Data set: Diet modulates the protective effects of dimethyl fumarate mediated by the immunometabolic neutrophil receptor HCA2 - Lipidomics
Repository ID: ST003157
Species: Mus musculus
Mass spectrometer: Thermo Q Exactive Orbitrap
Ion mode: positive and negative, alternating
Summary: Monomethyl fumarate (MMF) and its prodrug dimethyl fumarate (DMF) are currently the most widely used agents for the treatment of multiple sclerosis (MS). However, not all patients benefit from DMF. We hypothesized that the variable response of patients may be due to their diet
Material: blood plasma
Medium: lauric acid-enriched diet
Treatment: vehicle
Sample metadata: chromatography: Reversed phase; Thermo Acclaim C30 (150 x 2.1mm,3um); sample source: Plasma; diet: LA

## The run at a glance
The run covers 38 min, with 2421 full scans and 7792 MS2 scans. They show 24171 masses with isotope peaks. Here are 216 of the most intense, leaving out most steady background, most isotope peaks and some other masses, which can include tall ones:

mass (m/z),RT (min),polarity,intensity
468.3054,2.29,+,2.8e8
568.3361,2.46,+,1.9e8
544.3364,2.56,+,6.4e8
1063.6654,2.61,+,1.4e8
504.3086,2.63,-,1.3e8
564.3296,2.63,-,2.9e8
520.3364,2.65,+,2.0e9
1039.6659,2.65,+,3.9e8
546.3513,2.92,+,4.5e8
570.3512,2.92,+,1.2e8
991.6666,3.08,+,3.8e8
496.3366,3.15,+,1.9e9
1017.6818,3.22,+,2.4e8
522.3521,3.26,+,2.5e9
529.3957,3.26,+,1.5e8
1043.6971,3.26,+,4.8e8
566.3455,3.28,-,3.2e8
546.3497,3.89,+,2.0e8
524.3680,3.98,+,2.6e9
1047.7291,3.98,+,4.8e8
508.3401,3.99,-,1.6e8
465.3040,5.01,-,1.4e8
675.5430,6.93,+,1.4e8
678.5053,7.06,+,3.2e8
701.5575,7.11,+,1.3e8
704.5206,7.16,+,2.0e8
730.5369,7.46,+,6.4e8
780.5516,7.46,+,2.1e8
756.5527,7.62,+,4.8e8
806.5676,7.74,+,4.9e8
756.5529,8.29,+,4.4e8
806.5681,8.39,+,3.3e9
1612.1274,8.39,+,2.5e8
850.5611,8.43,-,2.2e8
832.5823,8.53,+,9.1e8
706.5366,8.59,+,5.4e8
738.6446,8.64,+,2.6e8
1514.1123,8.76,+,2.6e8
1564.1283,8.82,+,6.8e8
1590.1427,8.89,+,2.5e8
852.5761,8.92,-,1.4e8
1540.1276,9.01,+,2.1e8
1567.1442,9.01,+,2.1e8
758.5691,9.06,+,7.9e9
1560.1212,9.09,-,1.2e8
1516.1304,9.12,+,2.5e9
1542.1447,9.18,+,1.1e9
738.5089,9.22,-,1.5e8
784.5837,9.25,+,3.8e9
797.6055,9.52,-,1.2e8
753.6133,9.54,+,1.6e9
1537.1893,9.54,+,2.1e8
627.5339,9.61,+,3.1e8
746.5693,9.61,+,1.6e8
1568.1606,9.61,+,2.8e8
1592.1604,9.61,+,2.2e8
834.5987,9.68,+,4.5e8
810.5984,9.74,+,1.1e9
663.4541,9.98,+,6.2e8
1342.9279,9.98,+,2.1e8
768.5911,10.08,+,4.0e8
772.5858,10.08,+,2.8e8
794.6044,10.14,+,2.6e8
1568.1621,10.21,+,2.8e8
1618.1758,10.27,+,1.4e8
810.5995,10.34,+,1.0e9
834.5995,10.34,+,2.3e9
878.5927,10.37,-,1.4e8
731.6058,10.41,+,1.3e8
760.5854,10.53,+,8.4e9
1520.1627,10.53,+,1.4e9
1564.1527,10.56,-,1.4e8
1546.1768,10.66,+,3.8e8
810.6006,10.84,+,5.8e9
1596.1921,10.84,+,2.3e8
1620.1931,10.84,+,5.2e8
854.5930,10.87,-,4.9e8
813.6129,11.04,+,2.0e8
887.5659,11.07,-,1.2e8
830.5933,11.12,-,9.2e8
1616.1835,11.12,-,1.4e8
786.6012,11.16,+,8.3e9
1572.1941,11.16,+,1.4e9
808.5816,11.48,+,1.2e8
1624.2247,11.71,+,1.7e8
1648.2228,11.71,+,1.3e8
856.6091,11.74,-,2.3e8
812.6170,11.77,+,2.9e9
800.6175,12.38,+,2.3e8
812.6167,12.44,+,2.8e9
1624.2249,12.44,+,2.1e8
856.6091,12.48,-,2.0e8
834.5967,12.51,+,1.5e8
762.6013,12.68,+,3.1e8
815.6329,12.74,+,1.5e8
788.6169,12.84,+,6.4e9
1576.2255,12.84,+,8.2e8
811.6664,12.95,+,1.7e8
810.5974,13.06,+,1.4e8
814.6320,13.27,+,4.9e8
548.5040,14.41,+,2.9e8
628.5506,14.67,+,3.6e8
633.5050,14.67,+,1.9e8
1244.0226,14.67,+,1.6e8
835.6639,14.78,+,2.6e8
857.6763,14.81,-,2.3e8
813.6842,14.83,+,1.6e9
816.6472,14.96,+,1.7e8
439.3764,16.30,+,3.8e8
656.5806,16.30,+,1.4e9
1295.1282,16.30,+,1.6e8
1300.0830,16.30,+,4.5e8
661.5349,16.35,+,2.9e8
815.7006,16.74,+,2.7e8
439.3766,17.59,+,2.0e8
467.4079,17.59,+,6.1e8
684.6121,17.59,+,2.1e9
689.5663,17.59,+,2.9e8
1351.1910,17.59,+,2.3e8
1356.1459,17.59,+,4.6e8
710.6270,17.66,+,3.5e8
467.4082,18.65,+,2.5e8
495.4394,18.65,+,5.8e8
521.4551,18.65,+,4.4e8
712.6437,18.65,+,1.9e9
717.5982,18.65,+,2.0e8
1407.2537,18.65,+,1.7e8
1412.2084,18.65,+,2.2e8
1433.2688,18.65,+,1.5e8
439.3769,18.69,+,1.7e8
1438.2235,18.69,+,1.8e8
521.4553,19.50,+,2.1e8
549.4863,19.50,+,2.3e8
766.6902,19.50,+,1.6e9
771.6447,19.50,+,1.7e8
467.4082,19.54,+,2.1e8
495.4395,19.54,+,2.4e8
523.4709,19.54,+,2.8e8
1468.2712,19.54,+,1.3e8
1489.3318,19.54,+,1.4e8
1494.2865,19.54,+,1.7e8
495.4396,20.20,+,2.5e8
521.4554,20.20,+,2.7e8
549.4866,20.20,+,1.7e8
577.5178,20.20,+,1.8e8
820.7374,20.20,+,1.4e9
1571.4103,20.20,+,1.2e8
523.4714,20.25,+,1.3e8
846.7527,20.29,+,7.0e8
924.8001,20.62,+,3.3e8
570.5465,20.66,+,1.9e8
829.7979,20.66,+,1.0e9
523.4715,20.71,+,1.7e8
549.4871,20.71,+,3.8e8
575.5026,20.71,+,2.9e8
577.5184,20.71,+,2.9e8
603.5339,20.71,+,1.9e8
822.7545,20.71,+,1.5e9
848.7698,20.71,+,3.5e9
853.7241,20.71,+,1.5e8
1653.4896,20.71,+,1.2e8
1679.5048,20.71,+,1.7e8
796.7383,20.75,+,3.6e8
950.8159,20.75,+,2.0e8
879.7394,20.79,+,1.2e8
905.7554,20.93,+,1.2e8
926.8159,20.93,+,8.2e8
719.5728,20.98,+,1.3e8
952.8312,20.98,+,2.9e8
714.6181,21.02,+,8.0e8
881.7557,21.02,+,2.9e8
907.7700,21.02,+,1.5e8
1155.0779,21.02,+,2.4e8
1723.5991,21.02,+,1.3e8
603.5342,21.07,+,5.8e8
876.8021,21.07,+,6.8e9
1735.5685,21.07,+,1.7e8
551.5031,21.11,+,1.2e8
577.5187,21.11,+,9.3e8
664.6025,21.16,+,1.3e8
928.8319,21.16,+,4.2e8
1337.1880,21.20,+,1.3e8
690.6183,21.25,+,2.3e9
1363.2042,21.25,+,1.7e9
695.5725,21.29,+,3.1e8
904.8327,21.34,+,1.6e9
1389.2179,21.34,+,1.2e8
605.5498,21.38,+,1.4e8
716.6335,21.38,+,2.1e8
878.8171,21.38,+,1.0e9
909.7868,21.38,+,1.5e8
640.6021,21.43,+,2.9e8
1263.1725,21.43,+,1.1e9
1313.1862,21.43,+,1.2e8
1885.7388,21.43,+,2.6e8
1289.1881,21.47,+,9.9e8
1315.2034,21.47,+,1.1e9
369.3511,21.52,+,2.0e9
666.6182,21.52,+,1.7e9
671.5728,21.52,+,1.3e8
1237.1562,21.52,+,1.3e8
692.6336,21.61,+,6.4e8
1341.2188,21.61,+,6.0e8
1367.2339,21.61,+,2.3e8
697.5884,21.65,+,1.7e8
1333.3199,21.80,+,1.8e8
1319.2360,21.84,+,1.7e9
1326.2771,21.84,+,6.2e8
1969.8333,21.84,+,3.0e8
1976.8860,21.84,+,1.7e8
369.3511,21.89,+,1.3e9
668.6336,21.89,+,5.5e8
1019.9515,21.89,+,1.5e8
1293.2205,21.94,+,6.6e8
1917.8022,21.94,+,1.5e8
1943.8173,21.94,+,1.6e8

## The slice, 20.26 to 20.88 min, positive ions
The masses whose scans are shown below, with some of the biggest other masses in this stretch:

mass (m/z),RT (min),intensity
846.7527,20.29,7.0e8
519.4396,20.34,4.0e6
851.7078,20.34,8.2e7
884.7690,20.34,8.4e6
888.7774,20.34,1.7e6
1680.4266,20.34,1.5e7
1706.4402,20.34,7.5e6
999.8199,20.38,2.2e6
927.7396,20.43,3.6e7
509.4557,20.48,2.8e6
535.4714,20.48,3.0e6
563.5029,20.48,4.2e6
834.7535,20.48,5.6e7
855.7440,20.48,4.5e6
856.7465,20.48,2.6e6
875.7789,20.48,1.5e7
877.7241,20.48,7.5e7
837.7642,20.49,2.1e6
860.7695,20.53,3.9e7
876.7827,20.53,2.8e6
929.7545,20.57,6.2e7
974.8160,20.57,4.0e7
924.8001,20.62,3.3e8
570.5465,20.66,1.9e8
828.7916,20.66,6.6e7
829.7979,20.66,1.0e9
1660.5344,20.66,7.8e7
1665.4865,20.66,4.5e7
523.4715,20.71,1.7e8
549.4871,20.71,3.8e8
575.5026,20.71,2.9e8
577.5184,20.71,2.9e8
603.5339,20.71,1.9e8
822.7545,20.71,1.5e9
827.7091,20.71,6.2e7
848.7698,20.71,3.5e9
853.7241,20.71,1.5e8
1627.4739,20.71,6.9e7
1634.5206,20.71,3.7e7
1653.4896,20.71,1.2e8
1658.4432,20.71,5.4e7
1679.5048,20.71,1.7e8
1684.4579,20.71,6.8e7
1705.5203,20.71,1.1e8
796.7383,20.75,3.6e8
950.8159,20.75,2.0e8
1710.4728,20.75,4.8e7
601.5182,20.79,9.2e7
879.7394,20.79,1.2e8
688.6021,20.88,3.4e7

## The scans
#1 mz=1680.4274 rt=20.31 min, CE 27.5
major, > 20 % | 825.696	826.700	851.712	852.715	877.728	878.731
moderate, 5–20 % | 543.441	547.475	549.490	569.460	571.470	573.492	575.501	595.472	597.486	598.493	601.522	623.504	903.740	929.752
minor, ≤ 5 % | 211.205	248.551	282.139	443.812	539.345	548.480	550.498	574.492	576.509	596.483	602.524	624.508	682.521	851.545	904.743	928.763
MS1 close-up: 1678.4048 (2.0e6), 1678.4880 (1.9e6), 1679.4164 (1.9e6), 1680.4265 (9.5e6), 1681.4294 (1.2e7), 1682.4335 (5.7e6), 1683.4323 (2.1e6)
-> Ion formula probably C106H192NaO12+. Another ion of the same compound would help confirm this. Much of the strong signal is not assigned to this ion.

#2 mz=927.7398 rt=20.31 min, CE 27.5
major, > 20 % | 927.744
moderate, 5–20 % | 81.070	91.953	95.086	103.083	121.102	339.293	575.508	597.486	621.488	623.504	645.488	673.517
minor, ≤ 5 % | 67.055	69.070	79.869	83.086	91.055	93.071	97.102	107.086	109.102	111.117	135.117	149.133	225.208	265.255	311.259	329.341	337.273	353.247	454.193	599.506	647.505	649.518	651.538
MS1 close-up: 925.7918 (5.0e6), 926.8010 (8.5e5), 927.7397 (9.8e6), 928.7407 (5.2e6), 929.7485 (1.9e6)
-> Assigned ions: 575.508 C37H67O4+, 339.293 C21H39O3+, 95.086 C7H11+, 81.070 C6H9+. Ion C59H100NaO6+, likely [M+Na]+ of C59H100O6; structure open. (p = 0.90) Likely class: Glycerolipids.

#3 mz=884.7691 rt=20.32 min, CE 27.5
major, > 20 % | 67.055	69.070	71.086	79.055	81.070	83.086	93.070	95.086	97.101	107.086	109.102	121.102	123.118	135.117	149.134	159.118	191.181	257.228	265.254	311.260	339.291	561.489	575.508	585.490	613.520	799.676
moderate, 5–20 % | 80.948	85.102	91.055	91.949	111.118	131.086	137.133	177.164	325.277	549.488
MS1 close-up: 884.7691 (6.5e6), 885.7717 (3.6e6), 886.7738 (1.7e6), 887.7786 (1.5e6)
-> Fragments: 575.508 C37H67O4+, 339.291 C21H39O3+, 135.117 C10H15+, 121.102 C9H13+, 95.086 C7H11+, 81.070 C6H9+. Level 3: TG 53:5 | C56H98O6 | [M+NH4]+.

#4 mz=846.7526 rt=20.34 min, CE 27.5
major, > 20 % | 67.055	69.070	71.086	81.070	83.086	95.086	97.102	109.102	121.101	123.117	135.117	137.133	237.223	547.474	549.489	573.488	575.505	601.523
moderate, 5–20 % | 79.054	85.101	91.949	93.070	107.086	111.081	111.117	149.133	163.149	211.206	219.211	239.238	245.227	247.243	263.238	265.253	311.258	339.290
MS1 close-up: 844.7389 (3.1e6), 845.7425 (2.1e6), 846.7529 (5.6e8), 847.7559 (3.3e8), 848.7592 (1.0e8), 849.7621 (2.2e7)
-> Fragment formulas: 575.505 C37H67O4+, 549.489 C35H65O4+, 95.086 C7H11+. Lipid: TG 50:3 (C53H96O6, [M+NH4]+). Sum composition; the individual chains are not resolved.

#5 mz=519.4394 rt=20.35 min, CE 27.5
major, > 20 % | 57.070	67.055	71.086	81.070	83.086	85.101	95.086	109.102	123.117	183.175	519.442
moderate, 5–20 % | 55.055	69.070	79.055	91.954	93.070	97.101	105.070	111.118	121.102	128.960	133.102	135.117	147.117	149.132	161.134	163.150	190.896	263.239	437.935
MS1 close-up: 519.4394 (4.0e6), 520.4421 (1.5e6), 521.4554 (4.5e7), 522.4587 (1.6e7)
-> Peaks explained: 109.102 C8H13+, 95.086 C7H11+, 85.101 C6H13+, 81.070 C6H9+, 67.055 C5H7+, 57.070 C4H9+. Ion formula probably C33H59O4+.

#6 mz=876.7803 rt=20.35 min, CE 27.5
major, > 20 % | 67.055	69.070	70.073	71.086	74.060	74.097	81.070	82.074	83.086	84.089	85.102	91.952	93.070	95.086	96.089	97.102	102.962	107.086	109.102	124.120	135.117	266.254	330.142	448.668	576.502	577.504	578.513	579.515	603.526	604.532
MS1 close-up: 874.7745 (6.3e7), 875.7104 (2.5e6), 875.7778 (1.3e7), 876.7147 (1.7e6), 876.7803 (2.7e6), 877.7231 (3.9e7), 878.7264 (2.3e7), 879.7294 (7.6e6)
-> Fragments with one fitting formula: 97.102 C7H13+, 95.086 C7H11+, 81.070 C6H9+, 74.097 C4H12N+, 67.055 C5H7+.

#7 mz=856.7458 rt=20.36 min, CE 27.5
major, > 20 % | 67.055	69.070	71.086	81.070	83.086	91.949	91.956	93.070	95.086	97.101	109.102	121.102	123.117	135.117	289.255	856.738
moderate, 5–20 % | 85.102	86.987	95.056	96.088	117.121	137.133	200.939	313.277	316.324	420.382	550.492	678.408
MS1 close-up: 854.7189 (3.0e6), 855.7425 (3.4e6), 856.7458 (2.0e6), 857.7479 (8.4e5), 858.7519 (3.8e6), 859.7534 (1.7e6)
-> The ion is C55H99O6+. (p = 0.91) Likely class: Glycerolipids. What was isolated is the M+1 isotope of that ion.

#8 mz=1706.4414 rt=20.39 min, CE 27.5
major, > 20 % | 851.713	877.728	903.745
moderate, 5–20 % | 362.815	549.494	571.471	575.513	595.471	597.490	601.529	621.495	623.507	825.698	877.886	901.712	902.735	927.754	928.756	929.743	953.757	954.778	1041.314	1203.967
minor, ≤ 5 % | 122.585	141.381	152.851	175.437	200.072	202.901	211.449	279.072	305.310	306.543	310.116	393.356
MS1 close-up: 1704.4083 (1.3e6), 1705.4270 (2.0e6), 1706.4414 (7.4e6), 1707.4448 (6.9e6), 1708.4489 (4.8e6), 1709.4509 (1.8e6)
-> Ion formula probably C110H193O12+. Another ion of the same compound would help confirm this. Much of the strong signal is not assigned to this ion.

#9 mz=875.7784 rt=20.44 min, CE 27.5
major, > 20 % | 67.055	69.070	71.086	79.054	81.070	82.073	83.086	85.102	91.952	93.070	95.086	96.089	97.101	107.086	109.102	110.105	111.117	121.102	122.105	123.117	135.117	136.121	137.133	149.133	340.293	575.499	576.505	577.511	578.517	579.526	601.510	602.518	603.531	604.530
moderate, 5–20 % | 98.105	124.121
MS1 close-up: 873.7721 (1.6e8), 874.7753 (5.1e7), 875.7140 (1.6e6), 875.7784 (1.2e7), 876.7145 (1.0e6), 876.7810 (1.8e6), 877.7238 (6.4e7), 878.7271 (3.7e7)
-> Ion formula probably C54H103N2O6+. Another ion of the same compound would help confirm this. (p = 0.86)

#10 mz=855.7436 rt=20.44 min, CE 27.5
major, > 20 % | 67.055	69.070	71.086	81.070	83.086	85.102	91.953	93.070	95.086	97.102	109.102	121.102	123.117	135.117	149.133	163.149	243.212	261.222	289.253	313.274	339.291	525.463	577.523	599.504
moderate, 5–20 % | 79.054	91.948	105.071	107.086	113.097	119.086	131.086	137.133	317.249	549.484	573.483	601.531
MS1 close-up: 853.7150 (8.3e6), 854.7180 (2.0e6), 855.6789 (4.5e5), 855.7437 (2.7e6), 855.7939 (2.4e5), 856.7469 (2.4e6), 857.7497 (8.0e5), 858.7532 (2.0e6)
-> Ion C55H99O6+, likely [M+H]+ of C55H98O6; structure open. (p = 0.87) Likely class: Glycerolipids. This scan alone may not settle the call.

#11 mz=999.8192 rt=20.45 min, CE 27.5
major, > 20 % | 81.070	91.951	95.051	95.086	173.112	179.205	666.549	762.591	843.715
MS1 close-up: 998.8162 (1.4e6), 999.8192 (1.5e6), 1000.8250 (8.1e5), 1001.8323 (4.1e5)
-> The ion is C65H108NO6+. What was isolated is the M+1 isotope of that ion.

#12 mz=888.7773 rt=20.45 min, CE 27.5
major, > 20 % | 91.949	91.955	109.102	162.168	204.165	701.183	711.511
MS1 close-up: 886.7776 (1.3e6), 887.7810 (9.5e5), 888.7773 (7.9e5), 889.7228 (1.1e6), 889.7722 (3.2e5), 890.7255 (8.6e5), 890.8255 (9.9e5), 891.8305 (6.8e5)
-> Ion formula probably C56H104NO6+. What was isolated is the M+2 isotope of that ion.

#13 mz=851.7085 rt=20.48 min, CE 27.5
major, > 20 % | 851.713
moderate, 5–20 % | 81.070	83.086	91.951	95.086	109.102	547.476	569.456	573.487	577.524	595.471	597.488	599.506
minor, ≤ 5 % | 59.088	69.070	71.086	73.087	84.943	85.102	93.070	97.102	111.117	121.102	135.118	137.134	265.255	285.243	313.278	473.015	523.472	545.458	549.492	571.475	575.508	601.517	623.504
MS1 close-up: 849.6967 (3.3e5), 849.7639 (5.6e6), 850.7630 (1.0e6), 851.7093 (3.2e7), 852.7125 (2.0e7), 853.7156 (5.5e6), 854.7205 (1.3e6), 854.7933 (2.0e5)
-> Comes out with scan 4, and together they fit one molecule, C53H96O6, as [M+NH4]+ there and [M+Na]+ here. So this ion is probably C53H96NaO6+.

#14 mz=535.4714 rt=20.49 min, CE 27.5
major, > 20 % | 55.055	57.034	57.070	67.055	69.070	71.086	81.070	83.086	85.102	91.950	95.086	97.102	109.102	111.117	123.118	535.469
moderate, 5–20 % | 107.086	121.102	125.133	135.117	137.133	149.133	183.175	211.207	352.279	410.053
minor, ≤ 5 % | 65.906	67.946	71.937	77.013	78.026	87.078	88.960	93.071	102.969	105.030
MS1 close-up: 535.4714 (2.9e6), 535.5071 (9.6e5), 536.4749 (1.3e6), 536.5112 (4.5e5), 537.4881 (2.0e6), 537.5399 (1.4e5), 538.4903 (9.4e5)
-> Ion C34H63O4+, likely [M+H-H2O]+ of C34H64O5; structure open. (p = 0.79) Likely class: Glycerolipids.

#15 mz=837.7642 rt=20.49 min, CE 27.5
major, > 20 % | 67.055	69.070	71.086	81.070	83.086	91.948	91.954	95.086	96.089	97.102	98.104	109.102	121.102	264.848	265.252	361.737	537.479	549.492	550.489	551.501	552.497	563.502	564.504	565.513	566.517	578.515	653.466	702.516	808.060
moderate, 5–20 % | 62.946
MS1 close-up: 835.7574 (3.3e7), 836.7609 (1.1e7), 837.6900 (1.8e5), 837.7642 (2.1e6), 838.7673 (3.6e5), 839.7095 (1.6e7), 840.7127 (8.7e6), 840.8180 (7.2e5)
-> The ion is C51H101N2O6+. Another ion of the same compound would help confirm this. (p = 0.97)

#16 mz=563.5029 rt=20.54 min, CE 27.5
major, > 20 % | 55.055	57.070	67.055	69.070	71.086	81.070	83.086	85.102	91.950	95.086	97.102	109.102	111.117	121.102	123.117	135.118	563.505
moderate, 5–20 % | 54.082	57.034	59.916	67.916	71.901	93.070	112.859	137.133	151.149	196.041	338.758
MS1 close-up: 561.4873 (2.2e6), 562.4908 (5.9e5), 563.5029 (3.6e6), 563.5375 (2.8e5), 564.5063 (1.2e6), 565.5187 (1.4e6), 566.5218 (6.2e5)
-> Fragments: 95.086 C7H11+, 83.086 C6H11+, 81.070 C6H9+, 71.086 C5H11+, 69.070 C5H9+, 57.070 C4H9+. Ion C36H67O4+, likely [M+H-H2O]+ of C36H68O5; structure open. (p = 0.95) Likely class: Glycerolipids.

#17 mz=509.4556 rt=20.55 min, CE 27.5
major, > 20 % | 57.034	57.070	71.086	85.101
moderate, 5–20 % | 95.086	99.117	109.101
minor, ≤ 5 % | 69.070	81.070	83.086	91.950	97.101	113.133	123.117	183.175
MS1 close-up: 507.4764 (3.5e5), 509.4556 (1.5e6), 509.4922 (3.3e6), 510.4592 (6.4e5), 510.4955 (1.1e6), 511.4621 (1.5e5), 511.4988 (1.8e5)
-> Fragments: 85.101 C6H13+, 71.086 C5H11+, 57.070 C4H9+. Ion formula probably C32H61O4+.

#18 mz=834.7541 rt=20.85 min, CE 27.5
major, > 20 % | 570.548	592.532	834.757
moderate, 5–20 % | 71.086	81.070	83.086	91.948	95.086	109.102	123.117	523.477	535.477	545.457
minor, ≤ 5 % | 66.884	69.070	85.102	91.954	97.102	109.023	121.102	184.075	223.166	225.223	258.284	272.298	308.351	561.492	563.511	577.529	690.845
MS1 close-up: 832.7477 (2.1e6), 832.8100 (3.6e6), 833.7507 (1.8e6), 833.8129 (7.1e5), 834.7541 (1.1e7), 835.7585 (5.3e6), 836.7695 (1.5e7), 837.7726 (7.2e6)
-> Assigned product ions: 592.532 C37H70NO4+, 570.548 C35H72NO4+, 95.086 C7H11+. The ion is C52H100NO6+. (p = 0.92) Likely class: Glycerolipids.

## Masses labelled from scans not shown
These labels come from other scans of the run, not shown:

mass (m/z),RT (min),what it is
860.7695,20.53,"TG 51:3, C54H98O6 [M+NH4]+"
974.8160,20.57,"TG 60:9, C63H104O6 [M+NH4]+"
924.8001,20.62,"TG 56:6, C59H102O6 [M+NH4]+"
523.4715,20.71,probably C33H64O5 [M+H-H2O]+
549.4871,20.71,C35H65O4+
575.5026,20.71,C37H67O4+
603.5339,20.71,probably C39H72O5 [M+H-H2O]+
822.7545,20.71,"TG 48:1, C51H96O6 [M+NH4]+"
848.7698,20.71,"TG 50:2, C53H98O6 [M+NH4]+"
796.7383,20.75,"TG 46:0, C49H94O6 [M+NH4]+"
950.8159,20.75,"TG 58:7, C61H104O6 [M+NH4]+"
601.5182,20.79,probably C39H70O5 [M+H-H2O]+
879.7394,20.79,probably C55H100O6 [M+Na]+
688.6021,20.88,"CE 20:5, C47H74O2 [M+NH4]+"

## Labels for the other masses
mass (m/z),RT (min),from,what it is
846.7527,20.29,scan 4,"TG 50:3, C53H96O6 [M+NH4]+"
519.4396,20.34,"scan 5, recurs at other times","tentatively C33H59O4+ (perhaps background, or a peak's tail)"
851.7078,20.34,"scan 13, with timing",probably [M+Na]+ of the molecule that gives 846.7527 (TG 50:3)
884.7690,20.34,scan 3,"TG 53:5, C56H98O6 [M+NH4]+"
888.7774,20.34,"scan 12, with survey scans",probably an isotope peak of 887.7786
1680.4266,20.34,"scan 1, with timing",probably [2M+Na]+ of the molecule that gives 846.7527 (TG 50:3)
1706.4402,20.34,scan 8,tentatively C110H193O12+ (the spectrum may be mixed)
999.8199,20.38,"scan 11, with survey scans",probably an isotope peak of 998.8148
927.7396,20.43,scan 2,probably C59H100O6 [M+Na]+
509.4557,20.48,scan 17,tentatively C32H61O4+
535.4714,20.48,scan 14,probably C34H64O5 [M+H-H2O]+
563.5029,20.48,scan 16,probably C36H68O5 [M+H-H2O]+
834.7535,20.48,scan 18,C52H100NO6+
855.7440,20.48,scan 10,probably C55H98O6 [M+H]+
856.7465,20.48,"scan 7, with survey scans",probably an isotope peak of 855.7440
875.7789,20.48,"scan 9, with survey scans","probably an isotope peak of 872.7691, and not the ion that its scan alone suggests"
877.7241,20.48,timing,probably [M+Na]+ of the molecule that gives 855.7440 (C55H98O6)
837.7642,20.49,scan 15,probably C51H101N2O6+
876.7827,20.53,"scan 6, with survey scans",probably an isotope peak of 872.7691
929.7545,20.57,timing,probably [M+Na]+ of the molecule that gives 924.8001 (TG 56:6)
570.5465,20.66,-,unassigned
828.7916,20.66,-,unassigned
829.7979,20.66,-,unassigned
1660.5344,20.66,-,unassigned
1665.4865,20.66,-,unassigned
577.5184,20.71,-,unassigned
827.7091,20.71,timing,probably [M+Na]+ of the molecule that gives 822.7545 (TG 48:1)
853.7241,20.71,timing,probably [M+Na]+ of the molecule that gives 848.7698 (TG 50:2)
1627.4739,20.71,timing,probably [2M+NH4]+ of the molecule that gives 822.7545 (TG 48:1)
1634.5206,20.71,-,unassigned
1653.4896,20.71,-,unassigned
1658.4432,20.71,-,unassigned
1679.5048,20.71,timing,probably [2M+NH4]+ of the molecule that gives 848.7698 (TG 50:2)
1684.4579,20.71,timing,probably [2M+Na]+ of the molecule that gives 848.7698 (TG 50:2)
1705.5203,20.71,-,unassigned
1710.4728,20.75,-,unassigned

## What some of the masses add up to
- At 20.29 min, 3 masses probably come from one molecule, TG 50:3 (C53H96O6): 846.7527 [M+NH4]+, 851.7078 [M+Na]+ and 1680.4266 [2M+Na]+.
- At 20.48 min, 2 masses probably come from one molecule, C55H98O6: 855.7440 [M+H]+ and 877.7241 [M+Na]+.
- At 20.62 min, 2 masses probably come from one molecule, TG 56:6 (C59H102O6): 924.8001 [M+NH4]+ and 929.7545 [M+Na]+.
- At 20.71 min, 4 masses probably come from one molecule, TG 50:2 (C53H98O6): 848.7698 [M+NH4]+, 853.7241 [M+Na]+, 1684.4579 [2M+Na]+ and 1679.5048 [2M+NH4]+.
- At 20.71 min, 3 masses probably come from one molecule, TG 48:1 (C51H96O6): 822.7545 [M+NH4]+, 827.7091 [M+Na]+ and 1627.4739 [2M+NH4]+.